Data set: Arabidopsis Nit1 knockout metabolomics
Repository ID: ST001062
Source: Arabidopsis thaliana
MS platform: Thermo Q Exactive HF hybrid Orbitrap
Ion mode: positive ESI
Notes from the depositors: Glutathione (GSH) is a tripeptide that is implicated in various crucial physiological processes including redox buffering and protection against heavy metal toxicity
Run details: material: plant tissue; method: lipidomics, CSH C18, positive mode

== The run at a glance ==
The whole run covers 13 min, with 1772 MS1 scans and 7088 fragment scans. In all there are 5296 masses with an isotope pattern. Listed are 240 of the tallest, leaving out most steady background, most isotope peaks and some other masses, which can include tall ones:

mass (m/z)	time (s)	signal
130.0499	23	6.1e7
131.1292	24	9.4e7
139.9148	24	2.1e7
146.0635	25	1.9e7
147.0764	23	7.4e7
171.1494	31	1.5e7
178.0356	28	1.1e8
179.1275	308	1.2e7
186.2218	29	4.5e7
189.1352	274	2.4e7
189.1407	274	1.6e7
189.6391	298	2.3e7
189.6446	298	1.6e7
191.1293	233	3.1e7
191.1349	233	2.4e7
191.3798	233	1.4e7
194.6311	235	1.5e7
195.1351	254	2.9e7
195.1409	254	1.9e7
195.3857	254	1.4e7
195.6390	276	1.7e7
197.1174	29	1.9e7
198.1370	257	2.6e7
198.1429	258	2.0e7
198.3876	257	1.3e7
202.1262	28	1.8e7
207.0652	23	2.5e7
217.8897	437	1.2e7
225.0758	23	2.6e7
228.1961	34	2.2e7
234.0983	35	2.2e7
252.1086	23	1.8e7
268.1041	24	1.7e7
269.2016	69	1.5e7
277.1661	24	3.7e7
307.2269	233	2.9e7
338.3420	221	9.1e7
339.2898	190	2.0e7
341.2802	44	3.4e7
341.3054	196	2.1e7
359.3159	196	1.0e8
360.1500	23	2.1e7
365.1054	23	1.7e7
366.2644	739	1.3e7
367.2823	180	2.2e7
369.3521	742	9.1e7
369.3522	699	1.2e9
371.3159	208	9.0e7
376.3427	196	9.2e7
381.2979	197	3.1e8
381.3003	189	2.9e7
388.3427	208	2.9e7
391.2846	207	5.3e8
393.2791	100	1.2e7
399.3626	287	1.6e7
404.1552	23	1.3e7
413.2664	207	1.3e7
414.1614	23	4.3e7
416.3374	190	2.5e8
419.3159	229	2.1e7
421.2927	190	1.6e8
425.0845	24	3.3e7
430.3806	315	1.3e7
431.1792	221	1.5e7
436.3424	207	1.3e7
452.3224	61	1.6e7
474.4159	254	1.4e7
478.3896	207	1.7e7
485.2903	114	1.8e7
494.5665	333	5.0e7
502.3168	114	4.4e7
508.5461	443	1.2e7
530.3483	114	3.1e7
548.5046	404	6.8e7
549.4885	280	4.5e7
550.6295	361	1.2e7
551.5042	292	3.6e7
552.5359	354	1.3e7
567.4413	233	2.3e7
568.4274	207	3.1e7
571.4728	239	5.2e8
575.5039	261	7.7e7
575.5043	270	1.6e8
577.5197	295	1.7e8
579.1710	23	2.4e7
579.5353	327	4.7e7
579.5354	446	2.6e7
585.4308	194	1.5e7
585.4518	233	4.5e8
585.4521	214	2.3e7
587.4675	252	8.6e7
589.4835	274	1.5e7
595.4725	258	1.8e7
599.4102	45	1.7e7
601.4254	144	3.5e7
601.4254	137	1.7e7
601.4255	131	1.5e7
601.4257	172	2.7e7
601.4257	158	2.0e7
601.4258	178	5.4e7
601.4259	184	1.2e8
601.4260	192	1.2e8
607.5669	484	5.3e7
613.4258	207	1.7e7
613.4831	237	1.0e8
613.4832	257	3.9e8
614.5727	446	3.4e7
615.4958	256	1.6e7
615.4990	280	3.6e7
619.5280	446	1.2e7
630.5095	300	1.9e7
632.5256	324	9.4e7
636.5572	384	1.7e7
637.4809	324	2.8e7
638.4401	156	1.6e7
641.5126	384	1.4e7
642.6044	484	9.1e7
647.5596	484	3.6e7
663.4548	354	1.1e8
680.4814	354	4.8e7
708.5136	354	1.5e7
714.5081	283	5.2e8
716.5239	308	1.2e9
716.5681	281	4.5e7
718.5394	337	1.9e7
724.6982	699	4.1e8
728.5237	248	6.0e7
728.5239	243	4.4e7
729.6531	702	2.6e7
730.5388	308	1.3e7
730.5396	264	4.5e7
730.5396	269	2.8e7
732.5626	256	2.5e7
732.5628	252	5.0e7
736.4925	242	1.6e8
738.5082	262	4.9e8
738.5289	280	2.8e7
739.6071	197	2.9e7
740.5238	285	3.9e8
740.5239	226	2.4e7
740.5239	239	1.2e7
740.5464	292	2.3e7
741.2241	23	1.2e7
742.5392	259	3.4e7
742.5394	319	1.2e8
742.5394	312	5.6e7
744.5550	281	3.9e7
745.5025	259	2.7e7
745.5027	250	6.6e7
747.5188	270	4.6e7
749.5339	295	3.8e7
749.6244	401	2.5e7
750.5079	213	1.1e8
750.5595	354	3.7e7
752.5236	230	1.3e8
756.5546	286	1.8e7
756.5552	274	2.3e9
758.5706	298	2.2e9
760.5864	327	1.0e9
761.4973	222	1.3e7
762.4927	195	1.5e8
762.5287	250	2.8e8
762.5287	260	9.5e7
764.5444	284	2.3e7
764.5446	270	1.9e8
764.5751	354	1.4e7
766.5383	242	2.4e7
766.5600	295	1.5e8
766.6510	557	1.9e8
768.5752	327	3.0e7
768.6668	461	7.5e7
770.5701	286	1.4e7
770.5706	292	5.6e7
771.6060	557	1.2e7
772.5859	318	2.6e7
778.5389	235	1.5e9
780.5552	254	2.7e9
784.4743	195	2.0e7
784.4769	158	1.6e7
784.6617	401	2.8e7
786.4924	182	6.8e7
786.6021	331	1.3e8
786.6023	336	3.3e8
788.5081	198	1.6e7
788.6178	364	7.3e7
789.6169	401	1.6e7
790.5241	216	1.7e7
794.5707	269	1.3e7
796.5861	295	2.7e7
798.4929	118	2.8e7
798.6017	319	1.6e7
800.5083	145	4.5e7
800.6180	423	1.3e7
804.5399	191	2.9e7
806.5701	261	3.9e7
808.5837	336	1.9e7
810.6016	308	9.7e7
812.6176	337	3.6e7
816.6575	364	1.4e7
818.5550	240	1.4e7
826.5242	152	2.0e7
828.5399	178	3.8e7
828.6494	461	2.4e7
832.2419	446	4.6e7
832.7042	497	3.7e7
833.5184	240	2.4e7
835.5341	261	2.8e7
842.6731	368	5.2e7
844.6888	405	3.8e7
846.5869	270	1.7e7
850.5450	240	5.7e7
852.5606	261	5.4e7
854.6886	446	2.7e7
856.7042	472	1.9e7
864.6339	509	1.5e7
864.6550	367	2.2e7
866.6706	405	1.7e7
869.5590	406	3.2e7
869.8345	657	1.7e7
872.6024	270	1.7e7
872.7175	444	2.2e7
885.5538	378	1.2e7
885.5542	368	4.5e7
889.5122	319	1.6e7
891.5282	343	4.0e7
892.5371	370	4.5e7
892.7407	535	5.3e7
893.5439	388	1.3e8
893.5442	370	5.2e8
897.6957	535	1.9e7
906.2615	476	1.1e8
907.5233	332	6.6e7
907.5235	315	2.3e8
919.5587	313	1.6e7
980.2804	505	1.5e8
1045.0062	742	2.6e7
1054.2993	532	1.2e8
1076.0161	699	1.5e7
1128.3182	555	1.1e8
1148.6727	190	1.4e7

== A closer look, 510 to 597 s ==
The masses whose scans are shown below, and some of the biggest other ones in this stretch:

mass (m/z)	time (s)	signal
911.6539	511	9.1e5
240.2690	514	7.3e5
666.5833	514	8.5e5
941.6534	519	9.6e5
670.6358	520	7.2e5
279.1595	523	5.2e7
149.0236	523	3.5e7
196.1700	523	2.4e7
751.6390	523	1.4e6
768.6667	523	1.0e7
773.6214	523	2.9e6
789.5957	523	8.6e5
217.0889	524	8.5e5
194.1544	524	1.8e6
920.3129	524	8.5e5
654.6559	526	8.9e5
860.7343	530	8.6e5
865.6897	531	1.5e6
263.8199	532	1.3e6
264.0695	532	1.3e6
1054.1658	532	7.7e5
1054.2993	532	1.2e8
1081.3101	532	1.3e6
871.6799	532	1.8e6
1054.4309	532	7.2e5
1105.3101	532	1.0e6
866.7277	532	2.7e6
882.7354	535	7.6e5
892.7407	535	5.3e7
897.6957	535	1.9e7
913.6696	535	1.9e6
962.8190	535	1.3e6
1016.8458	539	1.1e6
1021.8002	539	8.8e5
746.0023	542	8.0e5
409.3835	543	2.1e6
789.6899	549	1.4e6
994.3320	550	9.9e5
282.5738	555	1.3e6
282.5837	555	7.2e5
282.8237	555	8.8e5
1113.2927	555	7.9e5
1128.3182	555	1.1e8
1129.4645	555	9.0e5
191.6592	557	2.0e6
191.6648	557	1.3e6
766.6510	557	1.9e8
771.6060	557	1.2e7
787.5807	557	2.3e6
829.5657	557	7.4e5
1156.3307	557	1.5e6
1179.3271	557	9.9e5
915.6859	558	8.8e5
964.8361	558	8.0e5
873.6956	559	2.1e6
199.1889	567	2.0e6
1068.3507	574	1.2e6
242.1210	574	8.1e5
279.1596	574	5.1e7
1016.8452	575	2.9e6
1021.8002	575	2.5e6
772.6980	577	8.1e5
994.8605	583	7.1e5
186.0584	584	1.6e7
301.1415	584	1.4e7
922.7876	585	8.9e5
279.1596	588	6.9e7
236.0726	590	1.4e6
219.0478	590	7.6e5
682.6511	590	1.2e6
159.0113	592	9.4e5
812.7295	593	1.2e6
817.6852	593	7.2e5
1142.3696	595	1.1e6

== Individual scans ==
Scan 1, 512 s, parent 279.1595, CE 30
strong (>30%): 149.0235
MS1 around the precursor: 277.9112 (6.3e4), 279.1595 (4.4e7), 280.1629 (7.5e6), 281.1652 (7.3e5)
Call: Tentatively Dibutyl phthalate, CCCCOC(=O)c1ccccc1C(=O)OCCCC or a related isomer (C16H22O4, [M+H]+). Class: Benzene and substituted derivatives.
Chance of each structure for C16H22O4 [M+H]+: 47% Dibutyl phthalate, CCCCOC(=O)c1ccccc1C(=O)OCCCC; 7% Diisobutyl phthalate, CC(C)COC(=O)c1ccccc1C(=O)OCC(C)C; 5% Octyl hydrogen phthalate, CCCCCCCCOC(=O)c1ccccc1C(=O)O; 4% MEHP, CCCCC(CC)COC(=O)c1ccccc1C(=O)O; 37% not listed
Peak formulas, by exact mass: m/z 149.0235 C8H5O3+ (loss of C8H18O)

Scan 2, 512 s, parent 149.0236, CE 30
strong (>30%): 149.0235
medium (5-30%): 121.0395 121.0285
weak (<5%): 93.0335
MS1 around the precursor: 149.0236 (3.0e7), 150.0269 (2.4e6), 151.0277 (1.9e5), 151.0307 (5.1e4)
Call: The ion is C8H5O3+.
Peak formulas, by exact mass: m/z 93.0335 C6H5O+ (loss of C2O2); m/z 121.0285 C7H5O2+ (loss of CO); m/z 149.0235 C8H5O3+ (precursor)

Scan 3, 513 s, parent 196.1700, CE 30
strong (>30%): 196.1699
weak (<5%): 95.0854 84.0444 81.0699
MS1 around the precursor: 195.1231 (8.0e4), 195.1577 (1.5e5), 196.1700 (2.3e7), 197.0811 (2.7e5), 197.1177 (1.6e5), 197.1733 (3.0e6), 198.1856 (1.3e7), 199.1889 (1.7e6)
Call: The ion is C12H22NO+.
Peak formulas, by exact mass: m/z 81.0699 C6H9+ (loss of C6H13NO); m/z 84.0444 C4H6NO+ (loss of C8H16); m/z 95.0854 C7H11+ (loss of C5H11NO); m/z 196.1699 C12H22NO+ (precursor)

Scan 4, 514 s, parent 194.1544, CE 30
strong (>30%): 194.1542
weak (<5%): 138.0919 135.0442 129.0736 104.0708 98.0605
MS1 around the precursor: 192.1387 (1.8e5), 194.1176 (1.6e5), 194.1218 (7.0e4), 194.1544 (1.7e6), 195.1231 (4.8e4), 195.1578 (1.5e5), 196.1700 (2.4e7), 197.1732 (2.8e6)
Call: Mass differences fit C4H8 to 138.0919. Fragments with one fitting formula: 138.0919 C8H12NO+, 98.0605 C5H8NO+.

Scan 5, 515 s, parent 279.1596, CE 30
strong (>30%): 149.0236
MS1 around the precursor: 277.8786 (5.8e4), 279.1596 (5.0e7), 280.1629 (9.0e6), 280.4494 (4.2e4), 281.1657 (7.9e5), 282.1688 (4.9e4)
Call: Tentatively Dibutyl phthalate, CCCCOC(=O)c1ccccc1C(=O)OCCCC or a related isomer (C16H22O4, [M+H]+). Class: Benzene and substituted derivatives.
Chance of each structure for C16H22O4 [M+H]+: 48% Dibutyl phthalate, CCCCOC(=O)c1ccccc1C(=O)OCCCC; 7% Diisobutyl phthalate, CC(C)COC(=O)c1ccccc1C(=O)OCC(C)C; 6% Octyl hydrogen phthalate, CCCCCCCCOC(=O)c1ccccc1C(=O)O; 4% MEHP, CCCCC(CC)COC(=O)c1ccccc1C(=O)O; 35% not listed
Peak formulas, by exact mass: m/z 149.0236 C8H5O3+ (loss of C8H18O)

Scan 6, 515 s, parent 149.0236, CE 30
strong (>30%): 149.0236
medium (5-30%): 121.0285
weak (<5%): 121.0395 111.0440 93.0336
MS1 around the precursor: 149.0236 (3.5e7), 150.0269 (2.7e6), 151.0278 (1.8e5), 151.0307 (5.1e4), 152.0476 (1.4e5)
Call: The ion is C8H5O3+.
Peak formulas, by exact mass: m/z 93.0336 C6H5O+ (loss of C2O2); m/z 121.0285 C7H5O2+ (loss of CO); m/z 149.0236 C8H5O3+ (precursor)

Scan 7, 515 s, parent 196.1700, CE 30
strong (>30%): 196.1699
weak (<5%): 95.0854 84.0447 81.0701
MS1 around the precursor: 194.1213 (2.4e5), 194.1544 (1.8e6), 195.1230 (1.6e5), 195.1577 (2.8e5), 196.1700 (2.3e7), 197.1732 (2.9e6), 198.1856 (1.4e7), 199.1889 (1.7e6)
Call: The ion is C12H22NO+.
Peak formulas, by exact mass: m/z 81.0701 C6H9+ (loss of C6H13NO); m/z 84.0447 C4H6NO+ (loss of C8H16); m/z 95.0854 C7H11+ (loss of C5H11NO); m/z 196.1699 C12H22NO+ (precursor)

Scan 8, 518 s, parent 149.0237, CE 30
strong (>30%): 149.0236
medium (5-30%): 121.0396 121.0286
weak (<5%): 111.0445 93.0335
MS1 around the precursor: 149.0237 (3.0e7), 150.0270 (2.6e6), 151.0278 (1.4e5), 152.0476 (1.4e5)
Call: The ion is C8H5O3+.
Peak formulas, by exact mass: m/z 93.0335 C6H5O+ (loss of C2O2); m/z 121.0286 C7H5O2+ (loss of CO); m/z 149.0236 C8H5O3+ (precursor)

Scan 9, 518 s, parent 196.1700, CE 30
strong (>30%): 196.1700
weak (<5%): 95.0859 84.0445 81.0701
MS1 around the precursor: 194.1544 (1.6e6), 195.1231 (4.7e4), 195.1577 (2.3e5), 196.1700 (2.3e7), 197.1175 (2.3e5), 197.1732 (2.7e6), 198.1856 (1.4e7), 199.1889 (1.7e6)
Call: The ion is C12H22NO+.
Peak formulas, by exact mass: m/z 81.0701 C6H9+ (loss of C6H13NO); m/z 84.0445 C4H6NO+ (loss of C8H16); m/z 95.0859 C7H11+ (loss of C5H11NO); m/z 196.1700 C12H22NO+ (precursor)

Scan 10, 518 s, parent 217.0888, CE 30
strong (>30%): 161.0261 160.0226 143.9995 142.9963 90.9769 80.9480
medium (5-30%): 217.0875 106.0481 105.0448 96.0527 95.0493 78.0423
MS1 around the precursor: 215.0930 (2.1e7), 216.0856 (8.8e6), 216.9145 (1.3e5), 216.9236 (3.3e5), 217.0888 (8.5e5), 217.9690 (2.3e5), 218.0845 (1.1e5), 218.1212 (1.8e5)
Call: Mass differences fit C4H8 to 161.0261. Fragments with one fitting formula: 95.0493 C6H7O+.

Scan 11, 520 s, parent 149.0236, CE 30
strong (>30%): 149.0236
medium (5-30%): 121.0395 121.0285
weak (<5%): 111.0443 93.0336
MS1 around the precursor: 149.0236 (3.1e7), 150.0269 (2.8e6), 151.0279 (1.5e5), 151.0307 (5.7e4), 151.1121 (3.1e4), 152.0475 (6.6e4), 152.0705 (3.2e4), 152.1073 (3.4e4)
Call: The ion is C8H5O3+.
Peak formulas, by exact mass: m/z 93.0336 C6H5O+ (loss of C2O2); m/z 121.0285 C7H5O2+ (loss of CO); m/z 149.0236 C8H5O3+ (precursor)

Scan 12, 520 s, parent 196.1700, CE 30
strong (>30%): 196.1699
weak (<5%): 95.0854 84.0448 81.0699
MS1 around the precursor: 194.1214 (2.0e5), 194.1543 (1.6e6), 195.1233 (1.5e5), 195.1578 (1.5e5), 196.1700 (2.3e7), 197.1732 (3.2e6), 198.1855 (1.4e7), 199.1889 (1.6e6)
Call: The ion is C12H22NO+.
Peak formulas, by exact mass: m/z 81.0699 C6H9+ (loss of C6H13NO); m/z 84.0448 C4H6NO+ (loss of C8H16); m/z 95.0854 C7H11+ (loss of C5H11NO); m/z 196.1699 C12H22NO+ (precursor)

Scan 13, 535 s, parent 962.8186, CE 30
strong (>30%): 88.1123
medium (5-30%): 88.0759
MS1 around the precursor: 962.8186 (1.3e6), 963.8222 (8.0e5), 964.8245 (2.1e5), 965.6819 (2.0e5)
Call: Tentative composition C62H108NO6+.

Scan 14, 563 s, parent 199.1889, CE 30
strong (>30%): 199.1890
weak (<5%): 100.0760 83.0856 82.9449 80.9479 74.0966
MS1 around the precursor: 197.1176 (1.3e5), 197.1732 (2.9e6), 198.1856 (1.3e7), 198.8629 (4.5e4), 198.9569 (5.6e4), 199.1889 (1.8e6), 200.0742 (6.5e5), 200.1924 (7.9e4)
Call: Fragments with one fitting formula: 74.0966 C4H12N+.

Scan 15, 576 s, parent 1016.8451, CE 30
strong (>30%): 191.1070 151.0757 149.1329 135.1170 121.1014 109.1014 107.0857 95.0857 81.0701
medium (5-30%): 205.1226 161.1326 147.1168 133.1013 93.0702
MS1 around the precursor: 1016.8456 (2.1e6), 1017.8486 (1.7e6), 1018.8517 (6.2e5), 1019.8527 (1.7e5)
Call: Fragments with one fitting formula: 161.1326 C12H17+, 151.0757 C9H11O2+, 149.1329 C11H17+, 147.1168 C11H15+, 135.1170 C10H15+, 133.1013 C10H13+, 121.1014 C9H13+, 109.1014 C8H13+, 107.0857 C8H11+, 95.0857 C7H11+, 93.0702 C7H9+, 81.0701 C6H9+.

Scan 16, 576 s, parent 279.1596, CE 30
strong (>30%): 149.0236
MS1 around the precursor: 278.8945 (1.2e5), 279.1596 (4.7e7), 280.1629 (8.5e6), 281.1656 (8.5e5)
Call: Tentatively Dibutyl phthalate, CCCCOC(=O)c1ccccc1C(=O)OCCCC or a related isomer (C16H22O4, [M+H]+). Class: Benzene and substituted derivatives.
Chance of each structure for C16H22O4 [M+H]+: 48% Dibutyl phthalate, CCCCOC(=O)c1ccccc1C(=O)OCCCC; 8% Diisobutyl phthalate, CC(C)COC(=O)c1ccccc1C(=O)OCC(C)C; 5% Octyl hydrogen phthalate, CCCCCCCCOC(=O)c1ccccc1C(=O)O; 4% MEHP, CCCCC(CC)COC(=O)c1ccccc1C(=O)O; 35% not listed
Peak formulas, by exact mass: m/z 149.0236 C8H5O3+ (loss of C8H18O)

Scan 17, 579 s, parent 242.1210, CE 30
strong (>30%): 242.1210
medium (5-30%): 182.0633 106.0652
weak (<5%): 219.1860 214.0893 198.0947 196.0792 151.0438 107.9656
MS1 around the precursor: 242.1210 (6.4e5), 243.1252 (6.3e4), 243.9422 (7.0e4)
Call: Tentative composition C12H20NO2S+. The call may need more than this one scan.
Peak formulas, by exact mass: m/z 106.0652 C7H8N+ (loss of C5H12O2S); m/z 182.0633 C9H12NOS+ (loss of C3H8O); m/z 196.0792 C10H14NOS+ (loss of C2H6O); m/z 198.0947 C10H16NOS+ (loss of C2H4O); m/z 214.0893 C10H16NO2S+ (loss of C2H4); m/z 242.1210 C12H20NO2S+ (precursor)

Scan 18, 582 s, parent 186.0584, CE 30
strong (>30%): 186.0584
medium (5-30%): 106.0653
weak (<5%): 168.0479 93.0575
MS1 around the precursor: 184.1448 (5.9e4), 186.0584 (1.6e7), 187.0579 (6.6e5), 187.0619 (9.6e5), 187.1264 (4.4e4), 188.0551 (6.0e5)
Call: Tentative composition C8H12NO2S+. The call may need more than this one scan.
Peak formulas, by exact mass: m/z 93.0575 C6H7N+•; m/z 106.0653 C7H8N+ (loss of CH4O2S); m/z 168.0479 C8H10NOS+ (loss of H2O); m/z 186.0584 C8H12NO2S+ (precursor)

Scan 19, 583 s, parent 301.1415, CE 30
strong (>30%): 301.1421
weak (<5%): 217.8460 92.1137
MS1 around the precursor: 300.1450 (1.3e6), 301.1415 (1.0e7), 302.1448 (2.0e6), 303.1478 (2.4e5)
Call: The ion is C16H22NaO4+. A better scan would help confirm this.

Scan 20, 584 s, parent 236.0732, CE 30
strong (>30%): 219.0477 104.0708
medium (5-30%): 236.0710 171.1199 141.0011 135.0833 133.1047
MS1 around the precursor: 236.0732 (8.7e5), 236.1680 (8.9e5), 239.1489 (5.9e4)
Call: Mass differences fit NH3 to 219.0477. Fragments with one fitting formula: 104.0708 C4H10NO2+. The spectrum may be mixed.

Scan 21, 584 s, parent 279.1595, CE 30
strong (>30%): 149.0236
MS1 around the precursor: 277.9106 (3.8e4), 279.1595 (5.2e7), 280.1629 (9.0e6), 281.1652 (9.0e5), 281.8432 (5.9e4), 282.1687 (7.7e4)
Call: Tentatively Dibutyl phthalate, CCCCOC(=O)c1ccccc1C(=O)OCCCC or a related isomer (C16H22O4, [M+H]+). Class: Benzene and substituted derivatives.
Chance of each structure for C16H22O4 [M+H]+: 48% Dibutyl phthalate, CCCCOC(=O)c1ccccc1C(=O)OCCCC; 7% Diisobutyl phthalate, CC(C)COC(=O)c1ccccc1C(=O)OCC(C)C; 5% Octyl hydrogen phthalate, CCCCCCCCOC(=O)c1ccccc1C(=O)O; 4% MEHP, CCCCC(CC)COC(=O)c1ccccc1C(=O)O; 36% not listed
Peak formulas, by exact mass: m/z 149.0236 C8H5O3+ (loss of C8H18O)

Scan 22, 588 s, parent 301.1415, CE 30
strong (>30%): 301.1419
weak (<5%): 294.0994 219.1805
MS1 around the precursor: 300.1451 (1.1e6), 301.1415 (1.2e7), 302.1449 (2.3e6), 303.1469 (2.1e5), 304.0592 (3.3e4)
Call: Tentative composition C16H22NaO4+. A better scan would help confirm this.

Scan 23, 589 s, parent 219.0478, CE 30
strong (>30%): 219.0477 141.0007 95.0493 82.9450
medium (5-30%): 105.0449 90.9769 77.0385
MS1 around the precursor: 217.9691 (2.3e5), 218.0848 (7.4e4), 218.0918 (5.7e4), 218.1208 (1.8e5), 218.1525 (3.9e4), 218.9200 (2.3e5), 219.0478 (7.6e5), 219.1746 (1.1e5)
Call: Likely Diphenylsulfone, O=S(=O)(c1ccccc1)c1ccccc1 or a close isomer (C12H10O2S, [M+H]+). Class: Benzene and substituted derivatives.
Chance of each structure for C12H10O2S [M+H]+: 45% Diphenylsulfone, O=S(=O)(c1ccccc1)c1ccccc1; 55% not listed
Peak formulas, by exact mass: m/z 77.0385 C6H5+ (loss of C6H6O2S); m/z 95.0493 C6H7O+ (loss of C6H4OS); m/z 141.0007 C6H5O2S+ (loss of C6H6); m/z 219.0477 C12H11O2S+ (precursor)

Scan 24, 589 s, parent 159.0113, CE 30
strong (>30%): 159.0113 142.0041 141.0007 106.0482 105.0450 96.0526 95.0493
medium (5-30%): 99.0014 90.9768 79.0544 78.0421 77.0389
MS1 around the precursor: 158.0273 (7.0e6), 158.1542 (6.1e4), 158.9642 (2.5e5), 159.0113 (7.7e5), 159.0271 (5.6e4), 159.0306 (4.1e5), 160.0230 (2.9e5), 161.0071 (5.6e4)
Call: The ion is C6H7O3S+. Some main peaks are unassigned, so the spectrum may be mixed.

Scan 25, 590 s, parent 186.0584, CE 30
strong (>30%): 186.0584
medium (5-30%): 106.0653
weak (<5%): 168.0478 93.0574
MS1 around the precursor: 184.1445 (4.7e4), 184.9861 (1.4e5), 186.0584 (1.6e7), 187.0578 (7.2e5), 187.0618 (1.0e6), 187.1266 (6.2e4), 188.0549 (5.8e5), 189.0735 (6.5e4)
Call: Tentative composition C8H12NO2S+. The call may need more than this one scan.
Peak formulas, by exact mass: m/z 93.0574 C6H7N+•; m/z 106.0653 C7H8N+ (loss of CH4O2S); m/z 168.0478 C8H10NOS+ (loss of H2O); m/z 186.0584 C8H12NO2S+ (precursor)

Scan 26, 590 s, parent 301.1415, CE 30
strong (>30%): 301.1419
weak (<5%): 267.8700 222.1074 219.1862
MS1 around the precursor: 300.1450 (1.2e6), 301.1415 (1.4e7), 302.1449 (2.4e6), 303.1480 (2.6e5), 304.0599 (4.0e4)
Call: The ion is C16H22NaO4+. A better scan would help confirm this.

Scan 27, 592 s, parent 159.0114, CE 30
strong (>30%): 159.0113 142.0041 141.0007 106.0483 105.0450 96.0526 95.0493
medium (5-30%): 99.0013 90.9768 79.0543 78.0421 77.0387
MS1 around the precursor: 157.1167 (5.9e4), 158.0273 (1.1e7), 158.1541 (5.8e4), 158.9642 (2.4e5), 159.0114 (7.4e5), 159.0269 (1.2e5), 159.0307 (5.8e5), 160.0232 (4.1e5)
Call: The ion is C6H7O3S+. Some main peaks are unassigned, so the spectrum may be mixed. The spectrum may be mixed.

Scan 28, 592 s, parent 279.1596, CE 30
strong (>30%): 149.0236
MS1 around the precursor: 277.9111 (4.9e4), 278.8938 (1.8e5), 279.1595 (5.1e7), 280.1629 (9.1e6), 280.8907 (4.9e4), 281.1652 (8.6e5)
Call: Tentatively Dibutyl phthalate, CCCCOC(=O)c1ccccc1C(=O)OCCCC or a related isomer (C16H22O4, [M+H]+). Class: Benzene and substituted derivatives.
Chance of each structure for C16H22O4 [M+H]+: 48% Dibutyl phthalate, CCCCOC(=O)c1ccccc1C(=O)OCCCC; 7% Diisobutyl phthalate, CC(C)COC(=O)c1ccccc1C(=O)OCC(C)C; 5% Octyl hydrogen phthalate, CCCCCCCCOC(=O)c1ccccc1C(=O)O; 40% not listed
Peak formulas, by exact mass: m/z 149.0236 C8H5O3+ (loss of C8H18O)

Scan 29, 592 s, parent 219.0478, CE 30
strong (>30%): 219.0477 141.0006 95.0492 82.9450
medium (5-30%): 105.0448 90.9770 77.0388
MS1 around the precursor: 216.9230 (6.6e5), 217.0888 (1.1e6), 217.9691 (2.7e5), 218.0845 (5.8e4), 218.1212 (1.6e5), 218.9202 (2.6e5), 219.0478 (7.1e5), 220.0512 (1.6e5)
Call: Likely Diphenylsulfone, O=S(=O)(c1ccccc1)c1ccccc1 or a close isomer (C12H10O2S, [M+H]+). Class: Benzene and substituted derivatives.
Chance of each structure for C12H10O2S [M+H]+: 45% Diphenylsulfone, O=S(=O)(c1ccccc1)c1ccccc1; 55% not listed
Peak formulas, by exact mass: m/z 77.0388 C6H5+ (loss of C6H6O2S); m/z 95.0492 C6H7O+ (loss of C6H4OS); m/z 141.0006 C6H5O2S+ (loss of C6H6); m/z 219.0477 C12H11O2S+ (precursor)

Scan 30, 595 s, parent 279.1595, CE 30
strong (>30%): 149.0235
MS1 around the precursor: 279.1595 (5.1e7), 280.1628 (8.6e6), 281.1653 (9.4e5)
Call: Tentatively Dibutyl phthalate, CCCCOC(=O)c1ccccc1C(=O)OCCCC or a related isomer (C16H22O4, [M+H]+). Class: Benzene and substituted derivatives.
Chance of each structure for C16H22O4 [M+H]+: 47% Dibutyl phthalate, CCCCOC(=O)c1ccccc1C(=O)OCCCC; 7% Diisobutyl phthalate, CC(C)COC(=O)c1ccccc1C(=O)OCC(C)C; 5% Octyl hydrogen phthalate, CCCCCCCCOC(=O)c1ccccc1C(=O)O; 4% MEHP, CCCCC(CC)COC(=O)c1ccccc1C(=O)O; 37% not listed
Peak formulas, by exact mass: m/z 149.0235 C8H5O3+ (loss of C8H18O)

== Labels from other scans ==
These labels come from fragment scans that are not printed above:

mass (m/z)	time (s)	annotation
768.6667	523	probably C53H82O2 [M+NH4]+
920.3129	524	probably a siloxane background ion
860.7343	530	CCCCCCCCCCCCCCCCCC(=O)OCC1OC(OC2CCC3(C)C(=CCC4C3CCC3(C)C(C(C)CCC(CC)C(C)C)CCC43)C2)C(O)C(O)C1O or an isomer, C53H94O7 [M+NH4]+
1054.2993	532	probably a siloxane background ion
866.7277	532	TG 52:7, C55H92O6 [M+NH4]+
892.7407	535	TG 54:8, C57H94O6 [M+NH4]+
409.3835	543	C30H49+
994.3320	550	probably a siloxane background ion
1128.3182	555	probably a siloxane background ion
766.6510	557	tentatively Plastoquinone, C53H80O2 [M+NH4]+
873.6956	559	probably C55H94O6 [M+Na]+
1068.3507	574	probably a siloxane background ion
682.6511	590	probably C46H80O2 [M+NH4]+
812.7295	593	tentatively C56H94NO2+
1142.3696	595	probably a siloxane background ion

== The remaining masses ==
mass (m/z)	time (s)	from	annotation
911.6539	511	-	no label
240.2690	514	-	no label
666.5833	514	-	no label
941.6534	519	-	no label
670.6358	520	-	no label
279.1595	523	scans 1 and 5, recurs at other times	tentatively Dibutyl phthalate or an isomer, C16H22O4 [M+H]+, usually a lab contaminant (perhaps background, or a peak's tail)
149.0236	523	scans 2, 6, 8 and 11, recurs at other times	C8H5O3+ (perhaps background, or a peak's tail)
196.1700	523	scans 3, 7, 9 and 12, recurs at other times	C12H22NO+ (perhaps background, or a peak's tail)
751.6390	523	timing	probably [M+H]+ of the molecule that gives 768.6667 (C53H82O2)
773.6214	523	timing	probably [M+Na]+ of the molecule that gives 768.6667 (C53H82O2)
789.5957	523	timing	probably [M+K]+ of the molecule that gives 768.6667 (C53H82O2)
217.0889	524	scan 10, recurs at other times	no label (perhaps background, or a peak's tail)
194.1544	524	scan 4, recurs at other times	no label (perhaps background, or a peak's tail)
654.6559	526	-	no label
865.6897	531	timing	probably [M+Na]+ of the molecule that gives 860.7343 (C53H94O7)
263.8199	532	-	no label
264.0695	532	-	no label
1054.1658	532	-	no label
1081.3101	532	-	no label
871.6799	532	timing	probably [M+Na]+ of the molecule that gives 866.7277 (TG 52:7)
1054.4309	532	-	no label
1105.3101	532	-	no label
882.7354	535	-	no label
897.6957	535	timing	probably [M+Na]+ of the molecule that gives 892.7407 (TG 54:8)
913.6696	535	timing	probably [M+K]+ of the molecule that gives 892.7407 (TG 54:8)
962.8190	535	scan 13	tentatively C62H108NO6+
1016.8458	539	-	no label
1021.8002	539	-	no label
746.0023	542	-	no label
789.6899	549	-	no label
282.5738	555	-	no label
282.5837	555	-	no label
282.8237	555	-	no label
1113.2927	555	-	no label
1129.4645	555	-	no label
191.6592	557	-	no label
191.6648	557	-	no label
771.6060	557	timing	probably [M+Na]+ of the molecule that gives 766.6510 (tentatively Plastoquinone)
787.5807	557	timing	probably [M+K]+ of the molecule that gives 766.6510 (tentatively Plastoquinone)
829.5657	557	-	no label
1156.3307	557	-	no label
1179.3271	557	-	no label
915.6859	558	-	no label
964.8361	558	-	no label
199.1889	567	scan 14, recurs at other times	no label (perhaps background, or a peak's tail)
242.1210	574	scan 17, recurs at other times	tentatively C12H20NO2S+ (perhaps background, or a peak's tail)
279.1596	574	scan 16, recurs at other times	tentatively Dibutyl phthalate or an isomer, C16H22O4 [M+H]+, usually a lab contaminant (perhaps background, or a peak's tail)
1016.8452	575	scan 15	no label
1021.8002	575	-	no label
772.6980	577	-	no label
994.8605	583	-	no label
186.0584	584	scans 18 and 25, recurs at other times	tentatively C8H12NO2S+ (perhaps background, or a peak's tail)
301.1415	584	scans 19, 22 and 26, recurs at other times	probably C16H22NaO4+ (perhaps background, or a peak's tail)
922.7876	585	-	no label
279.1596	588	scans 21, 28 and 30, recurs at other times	tentatively Dibutyl phthalate or an isomer, C16H22O4 [M+H]+, usually a lab contaminant (perhaps background, or a peak's tail)
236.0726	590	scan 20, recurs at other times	no label (perhaps background, or a peak's tail)
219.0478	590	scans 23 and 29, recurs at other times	likely Diphenylsulfone or an isomer, C12H10O2S [M+H]+, usually a lab contaminant (perhaps background, or a peak's tail)
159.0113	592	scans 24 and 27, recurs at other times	probably C6H7O3S+ (the spectrum may be mixed) (perhaps background, or a peak's tail)
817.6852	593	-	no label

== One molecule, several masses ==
- At 523 s, 4 masses probably come from one molecule, C53H82O2: 768.6667 [M+NH4]+, 751.6390 [M+H]+, 773.6214 [M+Na]+ and 789.5957 [M+K]+.
- At 530 s, 2 masses probably come from one molecule, CCCCCCCCCCCCCCCCCC(=O)OCC1OC(OC2CCC3(C)C(=CCC4C3CCC3(C)C(C(C)CCC(CC)C(C)C)CCC43)C2)C(O)C(O)C1O or an isomer (C53H94O7): 860.7343 [M+NH4]+ and 865.6897 [M+Na]+.
- At 532 s, 2 masses probably come from one molecule, TG 52:7 (C55H92O6): 866.7277 [M+NH4]+ and 871.6799 [M+Na]+.
- At 535 s, 3 masses probably come from one molecule, TG 54:8 (C57H94O6): 892.7407 [M+NH4]+, 897.6957 [M+Na]+ and 913.6696 [M+K]+.
- At 557 s, 3 masses probably come from one molecule, tentatively Plastoquinone (C53H80O2): 766.6510 [M+NH4]+, 771.6060 [M+Na]+ and 787.5807 [M+K]+.